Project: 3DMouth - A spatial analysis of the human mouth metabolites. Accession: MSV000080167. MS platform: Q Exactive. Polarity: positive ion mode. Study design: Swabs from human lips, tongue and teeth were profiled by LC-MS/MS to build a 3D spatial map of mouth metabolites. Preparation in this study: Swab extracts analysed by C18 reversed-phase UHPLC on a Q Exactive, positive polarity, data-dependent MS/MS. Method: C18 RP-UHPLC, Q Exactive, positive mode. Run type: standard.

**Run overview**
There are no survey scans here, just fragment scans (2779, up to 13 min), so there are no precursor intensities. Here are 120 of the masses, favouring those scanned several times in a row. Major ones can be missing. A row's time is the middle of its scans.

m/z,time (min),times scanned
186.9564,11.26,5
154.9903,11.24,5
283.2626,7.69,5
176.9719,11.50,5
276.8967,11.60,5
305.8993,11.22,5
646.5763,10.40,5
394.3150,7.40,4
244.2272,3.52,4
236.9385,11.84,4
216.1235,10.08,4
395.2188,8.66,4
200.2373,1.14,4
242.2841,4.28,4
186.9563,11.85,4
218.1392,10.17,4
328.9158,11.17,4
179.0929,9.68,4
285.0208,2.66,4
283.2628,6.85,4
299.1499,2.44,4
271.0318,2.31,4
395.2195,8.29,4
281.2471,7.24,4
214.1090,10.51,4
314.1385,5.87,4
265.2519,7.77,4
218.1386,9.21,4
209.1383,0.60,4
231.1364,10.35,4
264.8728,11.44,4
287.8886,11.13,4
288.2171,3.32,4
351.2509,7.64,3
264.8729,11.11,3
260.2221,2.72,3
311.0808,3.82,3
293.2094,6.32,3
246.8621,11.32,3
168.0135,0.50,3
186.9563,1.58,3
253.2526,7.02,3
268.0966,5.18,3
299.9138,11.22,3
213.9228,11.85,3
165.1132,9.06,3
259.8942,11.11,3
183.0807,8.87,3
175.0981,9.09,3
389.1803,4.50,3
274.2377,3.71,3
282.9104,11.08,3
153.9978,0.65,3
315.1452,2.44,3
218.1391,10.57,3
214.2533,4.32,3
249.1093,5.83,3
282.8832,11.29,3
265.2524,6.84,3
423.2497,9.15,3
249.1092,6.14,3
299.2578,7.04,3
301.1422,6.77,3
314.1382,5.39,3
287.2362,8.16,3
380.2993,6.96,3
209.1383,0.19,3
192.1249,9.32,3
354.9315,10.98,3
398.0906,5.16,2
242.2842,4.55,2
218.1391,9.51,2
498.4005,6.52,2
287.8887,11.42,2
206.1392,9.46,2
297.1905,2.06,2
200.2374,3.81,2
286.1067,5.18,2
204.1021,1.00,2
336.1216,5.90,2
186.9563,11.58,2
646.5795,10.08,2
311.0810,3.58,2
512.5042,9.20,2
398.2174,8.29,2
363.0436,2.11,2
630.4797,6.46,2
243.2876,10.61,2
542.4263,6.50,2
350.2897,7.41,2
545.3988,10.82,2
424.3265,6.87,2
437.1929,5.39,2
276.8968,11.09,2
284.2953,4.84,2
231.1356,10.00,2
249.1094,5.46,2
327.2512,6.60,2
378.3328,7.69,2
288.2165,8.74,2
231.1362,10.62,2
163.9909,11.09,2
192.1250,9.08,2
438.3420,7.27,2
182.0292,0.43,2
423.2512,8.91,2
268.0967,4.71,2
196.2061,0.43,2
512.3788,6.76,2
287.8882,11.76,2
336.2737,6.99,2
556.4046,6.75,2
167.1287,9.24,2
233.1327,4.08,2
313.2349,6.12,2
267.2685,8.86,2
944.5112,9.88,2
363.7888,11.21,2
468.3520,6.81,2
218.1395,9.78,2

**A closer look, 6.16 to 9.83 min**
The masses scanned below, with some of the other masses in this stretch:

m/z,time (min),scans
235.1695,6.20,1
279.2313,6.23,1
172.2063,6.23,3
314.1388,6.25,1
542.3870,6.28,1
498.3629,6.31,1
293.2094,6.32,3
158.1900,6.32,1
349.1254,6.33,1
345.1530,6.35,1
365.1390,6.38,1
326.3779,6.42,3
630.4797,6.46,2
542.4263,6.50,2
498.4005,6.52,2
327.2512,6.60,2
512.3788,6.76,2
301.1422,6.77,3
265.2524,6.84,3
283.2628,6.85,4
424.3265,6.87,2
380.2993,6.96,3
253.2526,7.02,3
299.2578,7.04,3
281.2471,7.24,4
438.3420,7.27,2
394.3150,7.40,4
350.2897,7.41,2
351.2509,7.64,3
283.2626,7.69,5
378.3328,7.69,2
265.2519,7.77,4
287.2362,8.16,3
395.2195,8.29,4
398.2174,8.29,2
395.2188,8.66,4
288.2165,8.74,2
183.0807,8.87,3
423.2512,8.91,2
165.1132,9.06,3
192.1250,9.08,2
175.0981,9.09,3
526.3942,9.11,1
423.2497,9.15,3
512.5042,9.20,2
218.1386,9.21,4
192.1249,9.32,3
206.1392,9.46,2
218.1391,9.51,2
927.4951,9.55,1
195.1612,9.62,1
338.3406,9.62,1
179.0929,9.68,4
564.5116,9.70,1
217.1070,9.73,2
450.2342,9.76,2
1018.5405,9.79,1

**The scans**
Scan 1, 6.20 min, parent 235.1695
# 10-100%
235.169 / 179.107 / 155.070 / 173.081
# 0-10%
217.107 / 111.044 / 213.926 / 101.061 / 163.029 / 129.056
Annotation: Best ion formula, uncertain: C15H23O2+.

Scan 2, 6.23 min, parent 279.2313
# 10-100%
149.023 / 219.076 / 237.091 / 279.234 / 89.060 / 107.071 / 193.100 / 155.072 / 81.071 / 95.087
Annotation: The ion is C18H31O2+. A better scan would help confirm this. Much of the strong signal is not assigned to this ion.

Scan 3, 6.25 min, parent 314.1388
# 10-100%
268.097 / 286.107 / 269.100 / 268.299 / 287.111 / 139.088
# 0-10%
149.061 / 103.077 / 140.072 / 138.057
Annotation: [M+H]+ of C18H19NO4, probably Coumarin 314, CCOC(=O)c1cc2cc3c4c(c2oc1=O)CCCN4CCC3.
Candidates for C18H19NO4 [M+H]+, with the chance of each: 0.73 Coumarin 314, CCOC(=O)c1cc2cc3c4c(c2oc1=O)CCCN4CCC3; 0.27 not listed
Peak assignments: 103.077 C5H11O2+; 138.057 C7H8NO2+ (loss of C11H12O2); 140.072 C7H10NO2+ (loss of C11H10O2); 149.061 C9H9O2+ (loss of C9H11NO2); 268.097 C16H14NO3+ (loss of C2H6O); 286.107 C16H16NO4+ (loss of C2H4)

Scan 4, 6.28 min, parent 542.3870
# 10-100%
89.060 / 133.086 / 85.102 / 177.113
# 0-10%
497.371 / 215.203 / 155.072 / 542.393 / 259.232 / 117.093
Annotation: By mass alone: 89.060 C4H9O2+, 85.102 C6H13+.

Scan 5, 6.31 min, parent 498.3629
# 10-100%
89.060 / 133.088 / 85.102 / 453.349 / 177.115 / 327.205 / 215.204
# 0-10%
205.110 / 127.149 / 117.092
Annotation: By mass alone: 89.060 C4H9O2+, 85.102 C6H13+.

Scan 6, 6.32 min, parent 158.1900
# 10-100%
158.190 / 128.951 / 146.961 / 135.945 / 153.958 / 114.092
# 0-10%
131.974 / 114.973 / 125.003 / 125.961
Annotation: Best ion formula, uncertain: C10H24N+. The call may need more than this one scan.

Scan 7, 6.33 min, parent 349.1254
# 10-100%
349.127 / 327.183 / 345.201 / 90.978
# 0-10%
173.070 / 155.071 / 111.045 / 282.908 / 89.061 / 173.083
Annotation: By mass alone: 89.061 C4H9O2+.

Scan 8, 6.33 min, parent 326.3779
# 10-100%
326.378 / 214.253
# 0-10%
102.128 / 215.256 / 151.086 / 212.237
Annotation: Best ion formula, uncertain: C22H48N+.
Peak assignments: 102.128 C6H16N+; 214.253 C14H32N+ (loss of C8H16); 326.378 C22H48N+ precursor

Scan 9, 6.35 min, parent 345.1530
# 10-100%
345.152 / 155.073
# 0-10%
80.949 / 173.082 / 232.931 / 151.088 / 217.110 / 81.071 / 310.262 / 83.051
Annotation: The ion is C14H26NaO8+. Another ion of the same compound would help confirm this.

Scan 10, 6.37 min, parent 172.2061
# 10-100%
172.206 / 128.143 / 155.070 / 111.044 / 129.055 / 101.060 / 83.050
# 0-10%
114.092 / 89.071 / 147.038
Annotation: Best ion formula, uncertain: C11H26N+. The call may need more than this one scan.

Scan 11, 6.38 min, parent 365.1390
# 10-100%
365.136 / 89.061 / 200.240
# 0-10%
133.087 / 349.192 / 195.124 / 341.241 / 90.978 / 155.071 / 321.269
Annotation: Best ion formula, uncertain: C20H22NaO5+. Another ion of the same compound would help confirm this.

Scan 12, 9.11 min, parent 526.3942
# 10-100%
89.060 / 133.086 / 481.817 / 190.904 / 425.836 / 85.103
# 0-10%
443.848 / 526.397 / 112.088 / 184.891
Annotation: By mass alone: 89.060 C4H9O2+, 85.103 C6H13+.

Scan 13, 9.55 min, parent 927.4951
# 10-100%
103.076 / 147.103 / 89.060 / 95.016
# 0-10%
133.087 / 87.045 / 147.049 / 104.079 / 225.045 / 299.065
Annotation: By mass alone: 89.060 C4H9O2+, 87.045 C4H7O2+.

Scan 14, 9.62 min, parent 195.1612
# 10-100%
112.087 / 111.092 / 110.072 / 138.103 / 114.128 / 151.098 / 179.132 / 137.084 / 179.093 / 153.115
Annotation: Mass differences fit C3H6 to 153.115. Formula candidates: C10H19N4+, score 0.87. Top candidate: [M+H]+ of C10H18N4. Under C10H19N4+: peaks explained: 153.115 C7H13N4+, 151.098 C7H11N4+, 138.103 C7H12N3+, 137.084 C6H9N4+, 114.128 C7H16N+, 112.087 C5H10N3+, 111.092 C6H11N2+, 110.072 C5H8N3+.

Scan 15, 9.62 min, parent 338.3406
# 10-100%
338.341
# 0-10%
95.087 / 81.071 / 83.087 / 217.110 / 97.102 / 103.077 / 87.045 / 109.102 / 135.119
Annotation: Best ion formula, uncertain: C22H44NO+.
Peak assignments: 81.071 C6H9+; 83.087 C6H11+; 95.087 C7H11+; 97.102 C7H13+; 109.102 C8H13+; 338.341 C22H44NO+ precursor

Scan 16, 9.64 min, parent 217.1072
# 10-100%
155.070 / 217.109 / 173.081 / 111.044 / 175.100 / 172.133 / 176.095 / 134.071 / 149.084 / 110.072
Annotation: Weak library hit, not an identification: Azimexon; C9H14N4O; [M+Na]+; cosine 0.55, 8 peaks.

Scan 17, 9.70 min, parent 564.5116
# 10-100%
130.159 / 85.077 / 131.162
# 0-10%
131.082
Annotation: By mass alone: 130.159 C8H20N+, 85.077 C4H9N2+. Formula candidates: C34H66N3O3+, score 0.31.

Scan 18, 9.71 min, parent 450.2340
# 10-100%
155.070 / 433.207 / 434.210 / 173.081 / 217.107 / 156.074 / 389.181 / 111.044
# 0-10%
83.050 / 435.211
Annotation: [M+NH4]+ of C20H32O10, probably 1,4,7,14,17,20-hexaoxacyclohexacosane-8,13,21,26-tetrone, O=C1CCCCC(=O)OCCOCCOC(=O)CCCCC(=O)OCCOCCO1.
Candidates for C20H32O10 [M+NH4]+, with the chance of each: 0.74 1,4,7,14,17,20-hexaoxacyclohexacosane-8,13,21,26-tetrone, O=C1CCCCC(=O)OCCOCCOC(=O)CCCCC(=O)OCCOCCO1; 0.26 not listed
Peak assignments: 83.050 C5H7O+; 111.044 C6H7O2+; 155.070 C8H11O3+; 173.081 C8H13O4+; 217.107 C10H17O5+; 389.181 C18H29O9+ (loss of C2H7NO); 433.207 C20H33O10+ (loss of NH3)

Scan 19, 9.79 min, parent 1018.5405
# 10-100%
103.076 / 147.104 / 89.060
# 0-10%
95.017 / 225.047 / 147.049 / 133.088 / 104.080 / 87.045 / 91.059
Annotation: By mass alone: 89.060 C4H9O2+, 87.045 C4H7O2+.

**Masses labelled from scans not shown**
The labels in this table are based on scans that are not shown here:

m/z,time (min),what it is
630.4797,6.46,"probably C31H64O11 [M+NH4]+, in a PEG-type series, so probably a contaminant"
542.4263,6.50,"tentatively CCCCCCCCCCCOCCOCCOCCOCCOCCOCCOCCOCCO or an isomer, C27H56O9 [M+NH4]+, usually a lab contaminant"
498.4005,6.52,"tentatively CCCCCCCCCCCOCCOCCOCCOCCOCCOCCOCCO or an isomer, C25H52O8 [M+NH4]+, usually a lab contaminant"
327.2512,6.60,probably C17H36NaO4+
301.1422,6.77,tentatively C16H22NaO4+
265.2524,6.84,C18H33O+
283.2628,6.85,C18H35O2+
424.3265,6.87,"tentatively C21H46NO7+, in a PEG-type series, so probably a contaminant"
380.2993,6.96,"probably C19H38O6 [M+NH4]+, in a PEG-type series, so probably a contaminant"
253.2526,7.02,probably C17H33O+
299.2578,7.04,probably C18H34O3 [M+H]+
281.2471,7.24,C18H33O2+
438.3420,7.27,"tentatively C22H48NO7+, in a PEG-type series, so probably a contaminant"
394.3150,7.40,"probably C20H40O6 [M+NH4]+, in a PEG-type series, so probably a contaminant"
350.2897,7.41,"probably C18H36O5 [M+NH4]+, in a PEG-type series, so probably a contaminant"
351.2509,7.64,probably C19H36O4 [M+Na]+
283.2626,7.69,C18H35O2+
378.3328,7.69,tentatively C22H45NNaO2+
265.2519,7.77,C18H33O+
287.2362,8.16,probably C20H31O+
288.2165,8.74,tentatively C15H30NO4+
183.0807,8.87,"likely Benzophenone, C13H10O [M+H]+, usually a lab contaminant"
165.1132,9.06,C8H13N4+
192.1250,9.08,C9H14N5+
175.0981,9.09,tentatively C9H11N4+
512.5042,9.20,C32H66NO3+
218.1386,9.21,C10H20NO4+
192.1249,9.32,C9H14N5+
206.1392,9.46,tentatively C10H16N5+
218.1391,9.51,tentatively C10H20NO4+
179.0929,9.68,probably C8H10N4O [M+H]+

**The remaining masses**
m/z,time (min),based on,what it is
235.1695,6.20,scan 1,tentatively C15H23O2+
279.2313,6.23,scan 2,probably C18H31O2+ (the spectrum may be mixed)
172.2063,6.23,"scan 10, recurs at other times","tentatively C11H26N+ (perhaps background, or a peak's tail)"
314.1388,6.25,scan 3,"likely Coumarin 314, C18H19NO4 [M+H]+, usually a lab contaminant"
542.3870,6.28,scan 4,unknown
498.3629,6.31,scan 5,unknown
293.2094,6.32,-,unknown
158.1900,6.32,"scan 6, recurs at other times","tentatively C10H24N+ (perhaps background, or a peak's tail)"
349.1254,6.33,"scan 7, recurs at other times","unknown (perhaps background, or a peak's tail)"
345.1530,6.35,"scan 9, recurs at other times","probably C14H26NaO8+ (perhaps background, or a peak's tail)"
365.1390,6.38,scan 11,tentatively C20H22NaO5+
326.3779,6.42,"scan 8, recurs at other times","tentatively C22H48N+ (perhaps background, or a peak's tail)"
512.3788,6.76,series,"likely an ethoxylated polymer, one of a series 44.026 Da apart in neutral mass"
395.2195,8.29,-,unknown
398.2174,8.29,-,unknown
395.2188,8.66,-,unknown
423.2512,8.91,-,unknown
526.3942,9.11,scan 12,unknown
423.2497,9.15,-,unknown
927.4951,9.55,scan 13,unknown
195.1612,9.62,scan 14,unknown
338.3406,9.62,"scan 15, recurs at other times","tentatively C22H44NO+ (perhaps background, or a peak's tail)"
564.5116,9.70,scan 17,unknown
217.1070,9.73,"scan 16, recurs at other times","unknown (perhaps background, or a peak's tail)"
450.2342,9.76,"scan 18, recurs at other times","likely 1,4,7,14,17,20-hexaoxacyclohexacosane-8,13,21,26-tetrone, C20H32O10 [M+NH4]+, usually a lab contaminant (perhaps background, or a peak's tail)"
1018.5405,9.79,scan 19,unknown